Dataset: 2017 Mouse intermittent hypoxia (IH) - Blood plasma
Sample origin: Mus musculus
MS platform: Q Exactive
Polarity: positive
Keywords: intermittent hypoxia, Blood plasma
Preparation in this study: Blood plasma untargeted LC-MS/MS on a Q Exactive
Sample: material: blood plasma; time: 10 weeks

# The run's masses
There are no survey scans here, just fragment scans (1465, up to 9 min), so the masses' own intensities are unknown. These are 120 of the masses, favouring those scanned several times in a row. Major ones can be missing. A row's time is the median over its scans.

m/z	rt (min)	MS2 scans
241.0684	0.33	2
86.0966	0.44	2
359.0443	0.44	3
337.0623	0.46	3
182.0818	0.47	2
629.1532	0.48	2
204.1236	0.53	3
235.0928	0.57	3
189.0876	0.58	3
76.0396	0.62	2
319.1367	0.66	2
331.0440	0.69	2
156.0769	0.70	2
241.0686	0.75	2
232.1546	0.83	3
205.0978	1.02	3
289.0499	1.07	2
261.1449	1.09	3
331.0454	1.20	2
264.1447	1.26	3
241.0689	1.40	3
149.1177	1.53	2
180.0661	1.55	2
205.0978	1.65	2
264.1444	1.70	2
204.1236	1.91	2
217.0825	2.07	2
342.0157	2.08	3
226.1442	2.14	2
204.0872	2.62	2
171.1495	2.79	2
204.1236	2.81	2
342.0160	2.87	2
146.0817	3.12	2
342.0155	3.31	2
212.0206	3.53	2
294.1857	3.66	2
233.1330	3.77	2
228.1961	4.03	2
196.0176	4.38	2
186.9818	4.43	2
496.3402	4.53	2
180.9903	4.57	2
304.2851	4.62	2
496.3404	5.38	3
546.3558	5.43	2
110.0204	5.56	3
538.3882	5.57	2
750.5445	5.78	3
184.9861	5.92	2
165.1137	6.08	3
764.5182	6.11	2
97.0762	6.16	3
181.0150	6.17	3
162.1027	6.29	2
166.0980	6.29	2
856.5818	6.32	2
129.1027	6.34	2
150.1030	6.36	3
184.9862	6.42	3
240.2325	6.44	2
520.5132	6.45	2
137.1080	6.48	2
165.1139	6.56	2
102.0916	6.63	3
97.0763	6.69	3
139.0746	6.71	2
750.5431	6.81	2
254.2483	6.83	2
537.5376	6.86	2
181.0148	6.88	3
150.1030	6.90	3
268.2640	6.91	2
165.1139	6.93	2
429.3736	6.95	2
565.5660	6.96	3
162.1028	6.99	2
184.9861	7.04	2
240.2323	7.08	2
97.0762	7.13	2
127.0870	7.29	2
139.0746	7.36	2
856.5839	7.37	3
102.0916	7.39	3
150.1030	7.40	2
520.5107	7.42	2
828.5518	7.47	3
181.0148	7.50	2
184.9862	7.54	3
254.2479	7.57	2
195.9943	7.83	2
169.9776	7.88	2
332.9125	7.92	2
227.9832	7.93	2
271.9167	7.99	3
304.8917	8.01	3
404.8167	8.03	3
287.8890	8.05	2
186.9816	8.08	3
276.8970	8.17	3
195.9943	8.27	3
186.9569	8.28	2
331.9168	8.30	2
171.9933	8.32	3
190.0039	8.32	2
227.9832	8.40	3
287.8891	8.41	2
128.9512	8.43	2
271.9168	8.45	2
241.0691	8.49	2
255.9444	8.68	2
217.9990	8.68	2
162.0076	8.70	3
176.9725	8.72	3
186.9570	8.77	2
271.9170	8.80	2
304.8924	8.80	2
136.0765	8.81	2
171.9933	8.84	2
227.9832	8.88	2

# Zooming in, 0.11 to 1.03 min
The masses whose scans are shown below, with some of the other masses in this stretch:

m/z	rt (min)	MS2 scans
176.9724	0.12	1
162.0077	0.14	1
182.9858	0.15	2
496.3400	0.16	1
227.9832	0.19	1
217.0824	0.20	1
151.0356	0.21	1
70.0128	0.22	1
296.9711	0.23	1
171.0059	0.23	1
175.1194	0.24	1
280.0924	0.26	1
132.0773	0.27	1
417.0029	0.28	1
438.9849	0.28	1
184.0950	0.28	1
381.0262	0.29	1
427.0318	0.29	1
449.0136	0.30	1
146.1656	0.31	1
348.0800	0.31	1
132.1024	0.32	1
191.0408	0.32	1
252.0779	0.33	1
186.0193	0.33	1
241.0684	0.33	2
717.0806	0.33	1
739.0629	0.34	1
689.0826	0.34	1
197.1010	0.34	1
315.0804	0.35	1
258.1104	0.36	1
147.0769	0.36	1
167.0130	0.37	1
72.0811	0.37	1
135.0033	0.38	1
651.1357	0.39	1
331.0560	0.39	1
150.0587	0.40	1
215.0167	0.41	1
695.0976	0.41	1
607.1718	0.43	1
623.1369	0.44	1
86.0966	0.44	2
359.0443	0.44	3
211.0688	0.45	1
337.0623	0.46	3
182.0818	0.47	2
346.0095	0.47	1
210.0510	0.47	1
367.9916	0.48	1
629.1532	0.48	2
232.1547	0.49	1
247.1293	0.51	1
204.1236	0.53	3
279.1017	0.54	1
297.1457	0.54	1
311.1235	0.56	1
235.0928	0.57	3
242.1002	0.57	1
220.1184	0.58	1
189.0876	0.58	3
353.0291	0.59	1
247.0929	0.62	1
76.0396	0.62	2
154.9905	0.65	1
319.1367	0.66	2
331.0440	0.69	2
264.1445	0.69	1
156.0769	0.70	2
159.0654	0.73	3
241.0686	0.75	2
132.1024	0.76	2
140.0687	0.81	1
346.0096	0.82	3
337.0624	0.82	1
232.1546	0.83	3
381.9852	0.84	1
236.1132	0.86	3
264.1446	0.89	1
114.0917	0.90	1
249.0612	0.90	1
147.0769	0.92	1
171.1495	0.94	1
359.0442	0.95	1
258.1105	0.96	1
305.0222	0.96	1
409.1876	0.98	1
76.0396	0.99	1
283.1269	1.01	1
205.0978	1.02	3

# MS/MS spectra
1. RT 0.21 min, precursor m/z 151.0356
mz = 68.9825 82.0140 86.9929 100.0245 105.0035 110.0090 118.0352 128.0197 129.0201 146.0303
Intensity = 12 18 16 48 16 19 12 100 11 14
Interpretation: Probably not a sample metabolite as such: magnesium adduct ion, MgC5H7N2O2+. Confidence 0.79.

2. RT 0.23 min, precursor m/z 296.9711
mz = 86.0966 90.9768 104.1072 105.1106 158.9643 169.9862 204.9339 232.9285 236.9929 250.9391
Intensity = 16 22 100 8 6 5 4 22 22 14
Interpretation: Reads as inorganic or metal-containing ion. A better scan would help confirm this. Confidence 0.78.

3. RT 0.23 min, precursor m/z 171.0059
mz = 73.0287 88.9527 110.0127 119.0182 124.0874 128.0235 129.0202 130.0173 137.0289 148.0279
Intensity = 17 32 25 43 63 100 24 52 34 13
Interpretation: Precursor loses H3PO4 to 73.0287. Fragments with one fitting formula: 73.0287 C3H5O2+.

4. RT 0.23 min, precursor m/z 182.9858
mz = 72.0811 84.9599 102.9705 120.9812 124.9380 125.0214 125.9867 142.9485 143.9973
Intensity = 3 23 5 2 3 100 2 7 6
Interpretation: Reads as inorganic or metal-containing ion. A better scan would help confirm this. Confidence 0.78.

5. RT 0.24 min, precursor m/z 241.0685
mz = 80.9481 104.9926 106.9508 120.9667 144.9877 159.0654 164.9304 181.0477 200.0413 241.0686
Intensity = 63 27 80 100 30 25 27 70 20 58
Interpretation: Tentative composition C9H14NaO6+. Some main peaks are unassigned, so the spectrum may be mixed.

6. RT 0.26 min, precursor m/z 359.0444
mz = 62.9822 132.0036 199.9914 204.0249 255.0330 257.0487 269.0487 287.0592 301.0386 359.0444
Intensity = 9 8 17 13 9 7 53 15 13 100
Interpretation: Formula candidates: C15H11N4O5S+, score 0.13.

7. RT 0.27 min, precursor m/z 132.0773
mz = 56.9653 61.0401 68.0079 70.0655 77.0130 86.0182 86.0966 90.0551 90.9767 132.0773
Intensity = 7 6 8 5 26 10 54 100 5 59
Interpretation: [M+H]+ of C4H9N3O2, probably Creatine, CN(CC(=O)O)C(=N)N. A better scan would help confirm this. Confidence 0.89.
Possible structures for C4H9N3O2 [M+H]+ (probability):
  Creatine, CN(CC(=O)O)C(=N)N (0.89)
  something else (0.11)
Fragment ions:
  132.0773 = C4H10N3O2+ (precursor)
  90.0551 = C3H8NO2+ loss of CH2N2

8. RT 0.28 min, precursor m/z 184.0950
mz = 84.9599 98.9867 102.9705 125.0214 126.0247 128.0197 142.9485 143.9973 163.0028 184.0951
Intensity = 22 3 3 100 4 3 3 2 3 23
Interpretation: C7H15NNaO3+; most likely C7H15NO3 as [M+Na]+. No structure assigned. This ion alone may not settle the call. Confidence 0.83.
Fragment ions:
  184.0951 = C7H15NNaO3+ (precursor)
  125.0214 = C4H6NaO3+ loss of C3H9N

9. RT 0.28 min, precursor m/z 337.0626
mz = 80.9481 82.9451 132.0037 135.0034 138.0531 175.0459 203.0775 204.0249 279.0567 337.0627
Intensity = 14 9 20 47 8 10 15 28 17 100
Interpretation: Formula candidates: C9H13N4O10+, score 0.09.

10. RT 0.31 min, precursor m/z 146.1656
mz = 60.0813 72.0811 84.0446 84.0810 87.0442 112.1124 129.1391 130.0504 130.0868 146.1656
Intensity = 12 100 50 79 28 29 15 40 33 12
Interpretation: spermidine, NCCCCNCCCN; C7H19N3, [M+H]+. No standard was run. Some main peaks are unassigned, so the spectrum may be mixed.

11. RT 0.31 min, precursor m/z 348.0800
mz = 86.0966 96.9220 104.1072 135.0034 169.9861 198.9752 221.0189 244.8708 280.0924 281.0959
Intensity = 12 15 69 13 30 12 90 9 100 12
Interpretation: Fragments with one fitting formula: 104.1072 C5H14NO+, 86.0966 C5H12N+.

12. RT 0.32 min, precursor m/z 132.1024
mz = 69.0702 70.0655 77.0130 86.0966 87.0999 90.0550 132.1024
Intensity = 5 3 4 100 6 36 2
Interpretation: Tentatively Leucine, CC(C)CC(N)C(=O)O or a related isomer (C6H13NO2, [M+H]+). Confidence 0.55.
Fragment ions:
  132.1024 = C6H14NO2+ (precursor)
  90.0550 = C3H8NO2+ loss of C3H6
  86.0966 = C5H12N+ loss of CH2O2
  69.0702 = C5H9+ loss of CH5NO2

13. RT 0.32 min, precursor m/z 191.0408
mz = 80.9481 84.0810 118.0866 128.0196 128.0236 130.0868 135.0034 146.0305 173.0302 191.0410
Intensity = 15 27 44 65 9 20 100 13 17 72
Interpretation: Precursor loses H2O to 173.0302.

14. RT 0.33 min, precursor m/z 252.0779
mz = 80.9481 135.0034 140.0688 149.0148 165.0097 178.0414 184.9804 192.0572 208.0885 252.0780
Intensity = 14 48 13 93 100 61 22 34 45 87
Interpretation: Tentatively Ergothioneine, C[N+](C)(C)C(Cc1cnc([S-])[nH]1)C(=O)O or a related isomer (C9H15N3O2S, [M+Na]+). Confidence 0.52.
Possible structures for C9H15N3O2S [M+Na]+ (probability):
  Ergothioneine, C[N+](C)(C)C(Cc1cnc([S-])[nH]1)C(=O)O (0.45)
  something else (0.55)
Fragment ions:
  252.0780 = C9H15N3NaO2S+ (precursor)
  208.0885 = C8H15N3NaS+ loss of CO2
  192.0572 = C7H11N3NaS+ loss of C2H4O2
  178.0414 = C6H9N3NaS+ loss of C3H6O2
  165.0097 = C5H6N2NaOS+ loss of C4H9NO
  149.0148 = C5H6N2NaS+
  140.0688 = C5H11NNaO2+
  135.0034 = C3H2N3NaO2+•

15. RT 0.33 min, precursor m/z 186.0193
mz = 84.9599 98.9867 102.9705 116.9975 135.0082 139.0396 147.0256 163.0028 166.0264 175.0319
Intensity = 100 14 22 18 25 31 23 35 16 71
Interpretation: Probably not a sample metabolite as such: calcium adduct ion, CaC4H8N3O3+. Confidence 0.75.

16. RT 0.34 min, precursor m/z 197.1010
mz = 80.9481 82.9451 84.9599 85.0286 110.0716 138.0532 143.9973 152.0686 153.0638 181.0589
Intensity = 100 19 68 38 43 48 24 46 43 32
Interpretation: Unassigned.

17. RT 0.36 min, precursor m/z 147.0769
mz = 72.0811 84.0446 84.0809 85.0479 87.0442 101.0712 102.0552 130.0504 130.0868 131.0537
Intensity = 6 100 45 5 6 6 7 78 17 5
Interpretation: Neutral formula C5H10N2O3 ([M+H]+); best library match Glutamine, SMILES NC(=O)CCC(N)C(=O)O.
Fragment ions:
  130.0504 = C5H8NO3+ loss of NH3
  102.0552 = C4H8NO2+ loss of CH3NO
  101.0712 = C4H9N2O+ loss of CH2O2
  84.0446 = C4H6NO+ loss of CH5NO2

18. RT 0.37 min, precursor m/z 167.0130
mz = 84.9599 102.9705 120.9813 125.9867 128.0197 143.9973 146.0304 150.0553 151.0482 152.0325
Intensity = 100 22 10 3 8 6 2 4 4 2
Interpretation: Reads as inorganic or metal-containing ion. Confidence 0.80.

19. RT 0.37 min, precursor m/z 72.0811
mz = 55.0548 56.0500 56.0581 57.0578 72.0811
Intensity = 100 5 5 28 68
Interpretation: The ion is C4H10N+. Confidence 1.00.
Fragment ions:
  72.0811 = C4H10N+ (precursor)
  56.0500 = C3H6N+ loss of CH4
  55.0548 = C4H7+ loss of NH3

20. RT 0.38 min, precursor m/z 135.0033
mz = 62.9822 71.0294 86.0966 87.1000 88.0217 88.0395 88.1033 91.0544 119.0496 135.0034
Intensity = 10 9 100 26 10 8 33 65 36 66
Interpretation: No confident match or formula.

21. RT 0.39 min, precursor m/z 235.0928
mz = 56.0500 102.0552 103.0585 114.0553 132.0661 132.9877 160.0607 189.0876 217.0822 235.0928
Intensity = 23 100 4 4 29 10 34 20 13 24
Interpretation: [M+H]+ of C8H14N2O6; best candidate, uncertain: Ethylenediaminetriacetic acid, O=C(O)CNCCN(CC(=O)O)CC(=O)O. Confidence 0.56.
Possible structures for C8H14N2O6 [M+H]+ (probability):
  Ethylenediaminetriacetic acid, O=C(O)CNCCN(CC(=O)O)CC(=O)O (0.56)
  something else (0.44)
Fragment ions:
  235.0928 = C8H15N2O6+ (precursor)
  217.0822 = C8H13N2O5+ loss of H2O
  189.0876 = C7H13N2O4+ loss of CH2O2
  160.0607 = C6H10NO4+ loss of C2H5NO2
  132.9877 = C2HN2O5+
  132.0661 = C5H10NO3+
  102.0552 = C4H8NO2+
  56.0500 = C3H6N+

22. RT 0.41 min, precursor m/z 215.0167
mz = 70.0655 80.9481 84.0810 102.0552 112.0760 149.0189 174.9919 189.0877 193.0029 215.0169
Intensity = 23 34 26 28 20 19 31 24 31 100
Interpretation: No confident match or formula.

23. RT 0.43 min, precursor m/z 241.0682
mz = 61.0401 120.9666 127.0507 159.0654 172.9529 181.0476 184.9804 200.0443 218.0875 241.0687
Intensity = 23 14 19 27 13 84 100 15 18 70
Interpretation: Precursor loses C2H4O2 to 181.0476.

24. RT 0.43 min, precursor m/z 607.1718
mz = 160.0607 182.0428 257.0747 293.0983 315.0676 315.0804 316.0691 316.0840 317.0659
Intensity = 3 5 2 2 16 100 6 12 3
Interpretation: Tentatively EDTA, O=C(O)CN(CCN(CC(=O)O)CC(=O)O)CC(=O)O or a related isomer (C10H16N2O8, [2M+Na]+). This ion alone may not settle the call. Confidence 0.50.
Fragment ions:
  182.0428 = C6H9NNaO4+

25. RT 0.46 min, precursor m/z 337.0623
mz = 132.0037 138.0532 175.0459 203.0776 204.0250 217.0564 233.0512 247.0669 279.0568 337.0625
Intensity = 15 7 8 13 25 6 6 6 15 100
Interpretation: Appears at about the same time as scan 24, and the two masses fit one molecule, C10H16N2O8, as [2M+Na]+ there and [M+2Na-H]+ here. From this scan alone: Formula candidates: C9H13N4O10+, score 0.11.

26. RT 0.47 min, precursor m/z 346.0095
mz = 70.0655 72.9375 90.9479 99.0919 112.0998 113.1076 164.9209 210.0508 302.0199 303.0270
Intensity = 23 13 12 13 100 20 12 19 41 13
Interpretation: Probably not a sample metabolite as such: iron adduct ion, FeC10H14N2O8+. Confidence 0.61.

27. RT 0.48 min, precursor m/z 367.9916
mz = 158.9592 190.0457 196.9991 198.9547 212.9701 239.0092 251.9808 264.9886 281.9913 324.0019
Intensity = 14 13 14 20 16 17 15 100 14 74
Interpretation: Probably not a sample metabolite as such: iron adduct ion, FeC9H14NO11+. Confidence 0.80.

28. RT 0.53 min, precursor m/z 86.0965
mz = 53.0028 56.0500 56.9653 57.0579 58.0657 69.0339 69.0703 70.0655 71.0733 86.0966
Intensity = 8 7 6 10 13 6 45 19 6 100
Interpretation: [M+H]+ of C5H11N; best candidate, uncertain: Piperidine, C1CCNCC1. Confidence 0.66.
Possible structures for C5H11N [M+H]+ (probability):
  Piperidine, C1CCNCC1 (0.66)
  pentan-2-imine, CCCC(C)=N (0.09)
  something else (0.25)
Fragment ions:
  86.0966 = C5H12N+ (precursor)
  70.0655 = C4H8N+ loss of CH4
  69.0703 = C5H9+ loss of NH3
  58.0657 = C3H8N+ loss of C2H4
  56.0500 = C3H6N+ loss of C2H6

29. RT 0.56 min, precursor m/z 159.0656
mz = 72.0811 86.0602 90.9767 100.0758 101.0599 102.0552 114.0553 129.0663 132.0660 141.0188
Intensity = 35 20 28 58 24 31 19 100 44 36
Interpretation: Fragments with one fitting formula: 129.0663 C5H9N2O2+, 114.0553 C5H8NO2+, 102.0552 C4H8NO2+, 86.0602 C4H8NO+.

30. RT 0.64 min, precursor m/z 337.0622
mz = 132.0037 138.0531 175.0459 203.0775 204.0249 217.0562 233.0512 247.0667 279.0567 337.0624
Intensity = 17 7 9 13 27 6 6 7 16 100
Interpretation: This mass peaks at the same time as that of scan 24, and the two masses fit one molecule, C10H16N2O8, as [2M+Na]+ there and [M+2Na-H]+ here. Without that clue: Formula candidates: C9H13N4O10+, score 0.09.

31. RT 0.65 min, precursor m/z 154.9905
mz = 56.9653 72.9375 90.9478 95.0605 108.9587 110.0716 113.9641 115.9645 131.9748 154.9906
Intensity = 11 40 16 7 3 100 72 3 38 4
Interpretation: Reads as inorganic or metal-containing ion. Confidence 0.80.

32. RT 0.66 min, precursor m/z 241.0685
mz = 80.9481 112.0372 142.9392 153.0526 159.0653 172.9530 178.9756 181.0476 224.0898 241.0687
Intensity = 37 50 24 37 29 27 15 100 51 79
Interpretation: C9H14NaO6+; most likely C9H14O6 as [M+Na]+. No structure assigned.

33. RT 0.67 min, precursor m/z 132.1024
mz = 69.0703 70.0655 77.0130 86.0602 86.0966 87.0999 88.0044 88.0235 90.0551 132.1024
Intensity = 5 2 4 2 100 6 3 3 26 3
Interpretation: Tentatively Leucine, CC(C)CC(N)C(=O)O or a related isomer (C6H13NO2, [M+H]+). Confidence 0.54.
Fragment ions:
  132.1024 = C6H14NO2+ (precursor)
  90.0551 = C3H8NO2+ loss of C3H6
  86.0966 = C5H12N+ loss of CH2O2
  69.0703 = C5H9+ loss of CH5NO2

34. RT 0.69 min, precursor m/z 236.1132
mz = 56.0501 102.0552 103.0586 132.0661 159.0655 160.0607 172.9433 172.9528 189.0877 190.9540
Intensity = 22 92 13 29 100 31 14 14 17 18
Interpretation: The ion is C9H18NO6+. Confidence 1.00.
Fragment ions:
  160.0607 = C6H10NO4+ loss of C3H8O2
  159.0655 = C7H11O4+ loss of C2H7NO2

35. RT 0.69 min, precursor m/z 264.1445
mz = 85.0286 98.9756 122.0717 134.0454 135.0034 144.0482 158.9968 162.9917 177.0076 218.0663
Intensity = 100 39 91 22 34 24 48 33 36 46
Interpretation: Level 3: CAR 4:0;O2 | C11H21NO6 | [M+H]+.
Fragment ions:
  134.0454 = C4H8NO4+
  85.0286 = C4H5O2+

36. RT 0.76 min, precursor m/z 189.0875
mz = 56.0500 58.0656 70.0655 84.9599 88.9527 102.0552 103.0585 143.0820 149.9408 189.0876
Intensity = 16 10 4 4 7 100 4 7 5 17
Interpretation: The ion is C7H13N2O4+. Possibly formed in the source. Confidence 1.00.
Fragment ions:
  189.0876 = C7H13N2O4+ (precursor)
  143.0820 = C6H11N2O2+ loss of CH2O2
  102.0552 = C4H8NO2+ loss of C3H5NO2
  70.0655 = C4H8N+
  58.0656 = C3H8N+
  56.0500 = C3H6N+

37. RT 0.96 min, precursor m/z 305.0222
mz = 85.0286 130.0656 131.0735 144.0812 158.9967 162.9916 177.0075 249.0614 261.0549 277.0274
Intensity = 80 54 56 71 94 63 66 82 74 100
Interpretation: Reads as metal adduct ion. Confidence 0.51.

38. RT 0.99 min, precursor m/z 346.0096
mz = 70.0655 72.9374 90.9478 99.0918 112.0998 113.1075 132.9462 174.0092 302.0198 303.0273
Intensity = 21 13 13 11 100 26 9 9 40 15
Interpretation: Probably not a sample metabolite as such: iron adduct ion, FeC10H14N2O8+. Confidence 0.61.

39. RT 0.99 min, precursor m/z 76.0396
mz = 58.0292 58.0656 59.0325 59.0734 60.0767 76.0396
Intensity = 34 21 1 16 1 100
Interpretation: Tentative composition C2H6NO2+. A better scan would help confirm this.

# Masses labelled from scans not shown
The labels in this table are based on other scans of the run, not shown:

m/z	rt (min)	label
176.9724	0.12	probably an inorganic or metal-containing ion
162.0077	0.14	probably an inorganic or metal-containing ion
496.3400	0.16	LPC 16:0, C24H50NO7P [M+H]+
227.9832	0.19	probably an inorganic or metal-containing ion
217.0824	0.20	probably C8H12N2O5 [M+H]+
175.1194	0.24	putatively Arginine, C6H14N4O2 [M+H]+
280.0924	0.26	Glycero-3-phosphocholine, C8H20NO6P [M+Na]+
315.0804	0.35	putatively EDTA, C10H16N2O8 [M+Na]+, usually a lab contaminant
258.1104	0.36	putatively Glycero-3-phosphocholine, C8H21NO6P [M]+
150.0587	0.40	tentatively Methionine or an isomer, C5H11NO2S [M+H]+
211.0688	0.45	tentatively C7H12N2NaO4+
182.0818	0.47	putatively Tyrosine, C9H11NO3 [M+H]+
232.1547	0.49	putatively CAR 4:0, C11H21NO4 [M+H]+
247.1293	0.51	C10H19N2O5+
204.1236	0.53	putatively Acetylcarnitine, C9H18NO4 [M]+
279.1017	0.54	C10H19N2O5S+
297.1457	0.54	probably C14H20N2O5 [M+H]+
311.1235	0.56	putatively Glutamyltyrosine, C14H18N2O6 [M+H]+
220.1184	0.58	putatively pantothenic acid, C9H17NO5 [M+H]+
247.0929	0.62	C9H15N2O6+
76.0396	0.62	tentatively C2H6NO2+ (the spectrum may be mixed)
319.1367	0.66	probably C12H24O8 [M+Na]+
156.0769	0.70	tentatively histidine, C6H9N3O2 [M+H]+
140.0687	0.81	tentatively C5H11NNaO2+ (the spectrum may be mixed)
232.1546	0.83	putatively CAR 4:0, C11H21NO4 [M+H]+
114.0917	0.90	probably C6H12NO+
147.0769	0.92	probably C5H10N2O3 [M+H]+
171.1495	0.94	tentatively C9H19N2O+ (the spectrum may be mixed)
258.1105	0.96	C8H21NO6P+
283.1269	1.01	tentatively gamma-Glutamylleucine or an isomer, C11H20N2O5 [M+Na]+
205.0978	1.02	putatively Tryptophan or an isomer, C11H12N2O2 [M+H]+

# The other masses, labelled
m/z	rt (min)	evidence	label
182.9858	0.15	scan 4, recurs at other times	probably an inorganic or metal-containing ion (perhaps background, or a peak's tail)
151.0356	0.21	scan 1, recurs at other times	probably a magnesium adduct ion (perhaps background, or a peak's tail)
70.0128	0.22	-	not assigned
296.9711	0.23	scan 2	probably an inorganic or metal-containing ion
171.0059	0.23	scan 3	not assigned
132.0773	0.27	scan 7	likely Creatine, C4H9N3O2 [M+H]+
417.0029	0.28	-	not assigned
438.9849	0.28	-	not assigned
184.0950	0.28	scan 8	probably C7H15NO3 [M+Na]+
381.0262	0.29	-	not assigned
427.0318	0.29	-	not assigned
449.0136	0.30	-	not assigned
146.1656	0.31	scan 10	likely spermidine, C7H19N3 [M+H]+ (the spectrum may be mixed)
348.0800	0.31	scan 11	not assigned
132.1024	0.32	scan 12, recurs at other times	tentatively Leucine or an isomer, C6H13NO2 [M+H]+ (perhaps background, or a peak's tail)
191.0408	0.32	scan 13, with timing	probably [M+2Na-H]+ of the molecule that gives 147.0769 (putatively Glutamine)
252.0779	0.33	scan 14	tentatively Ergothioneine or an isomer, C9H15N3O2S [M+Na]+
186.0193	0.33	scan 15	probably a calcium adduct ion
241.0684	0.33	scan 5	tentatively C9H14NaO6+ (the spectrum may be mixed)
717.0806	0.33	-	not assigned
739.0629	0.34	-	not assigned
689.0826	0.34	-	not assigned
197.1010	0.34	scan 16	not assigned
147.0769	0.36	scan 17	putatively Glutamine, C5H10N2O3 [M+H]+
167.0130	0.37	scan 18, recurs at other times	probably an inorganic or metal-containing ion (perhaps background, or a peak's tail)
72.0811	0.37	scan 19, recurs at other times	C4H10N+ (perhaps background, or a peak's tail)
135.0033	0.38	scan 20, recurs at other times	not assigned (perhaps background, or a peak's tail)
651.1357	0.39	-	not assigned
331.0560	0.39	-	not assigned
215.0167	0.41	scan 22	not assigned
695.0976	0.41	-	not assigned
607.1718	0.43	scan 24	tentatively EDTA or an isomer, C10H16N2O8 [2M+Na]+, usually a lab contaminant
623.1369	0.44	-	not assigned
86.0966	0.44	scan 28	tentatively Piperidine, C5H11N [M+H]+
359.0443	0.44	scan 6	not assigned
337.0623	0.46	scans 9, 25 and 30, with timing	probably [M+2Na-H]+ of the molecule that gives 607.1718 (tentatively EDTA or an isomer), usually a lab contaminant
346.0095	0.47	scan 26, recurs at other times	probably an iron adduct ion (perhaps background, or a peak's tail)
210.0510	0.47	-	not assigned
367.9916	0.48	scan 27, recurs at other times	probably an iron adduct ion (perhaps background, or a peak's tail)
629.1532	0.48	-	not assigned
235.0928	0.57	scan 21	tentatively Ethylenediaminetriacetic acid, C8H14N2O6 [M+H]+
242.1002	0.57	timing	probably [M+Na]+ of the molecule that gives 220.1184 (putatively pantothenic acid)
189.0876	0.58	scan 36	C7H13N2O4+
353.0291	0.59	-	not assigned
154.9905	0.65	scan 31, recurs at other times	probably an inorganic or metal-containing ion (perhaps background, or a peak's tail)
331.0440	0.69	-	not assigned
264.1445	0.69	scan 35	CAR 4:0;O2, C11H21NO6 [M+H]+
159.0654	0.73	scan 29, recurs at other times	not assigned (perhaps background, or a peak's tail)
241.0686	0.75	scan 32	probably C9H14O6 [M+Na]+
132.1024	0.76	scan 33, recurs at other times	tentatively Leucine or an isomer, C6H13NO2 [M+H]+ (perhaps background, or a peak's tail)
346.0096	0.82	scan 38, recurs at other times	probably an iron adduct ion (perhaps background, or a peak's tail)
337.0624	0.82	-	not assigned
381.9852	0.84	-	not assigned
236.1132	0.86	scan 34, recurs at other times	C9H18NO6+ (perhaps background, or a peak's tail)
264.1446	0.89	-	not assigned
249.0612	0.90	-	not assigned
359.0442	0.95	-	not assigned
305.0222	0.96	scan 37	probably a metal adduct ion
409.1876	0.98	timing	probably [2M+H]+ of the molecule that gives 205.0978 (putatively Tryptophan or an isomer)
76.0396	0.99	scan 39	tentatively C2H6NO2+

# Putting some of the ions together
- At 0.36 min, 2 masses probably come from one molecule, putatively Glutamine (C5H10N2O3): 147.0769 [M+H]+ and 191.0408 [M+2Na-H]+.
- At 0.43 min, 2 masses probably come from one molecule, tentatively EDTA or an isomer (C10H16N2O8), usually a lab contaminant: 607.1718 [2M+Na]+ and 337.0623 [M+2Na-H]+.
- At 0.58 min, 2 masses probably come from one molecule, putatively pantothenic acid (C9H17NO5): 220.1184 [M+H]+ and 242.1002 [M+Na]+.
- At 1.02 min, 2 masses probably come from one molecule, putatively Tryptophan or an isomer (C11H12N2O2): 205.0978 [M+H]+ and 409.1876 [2M+H]+.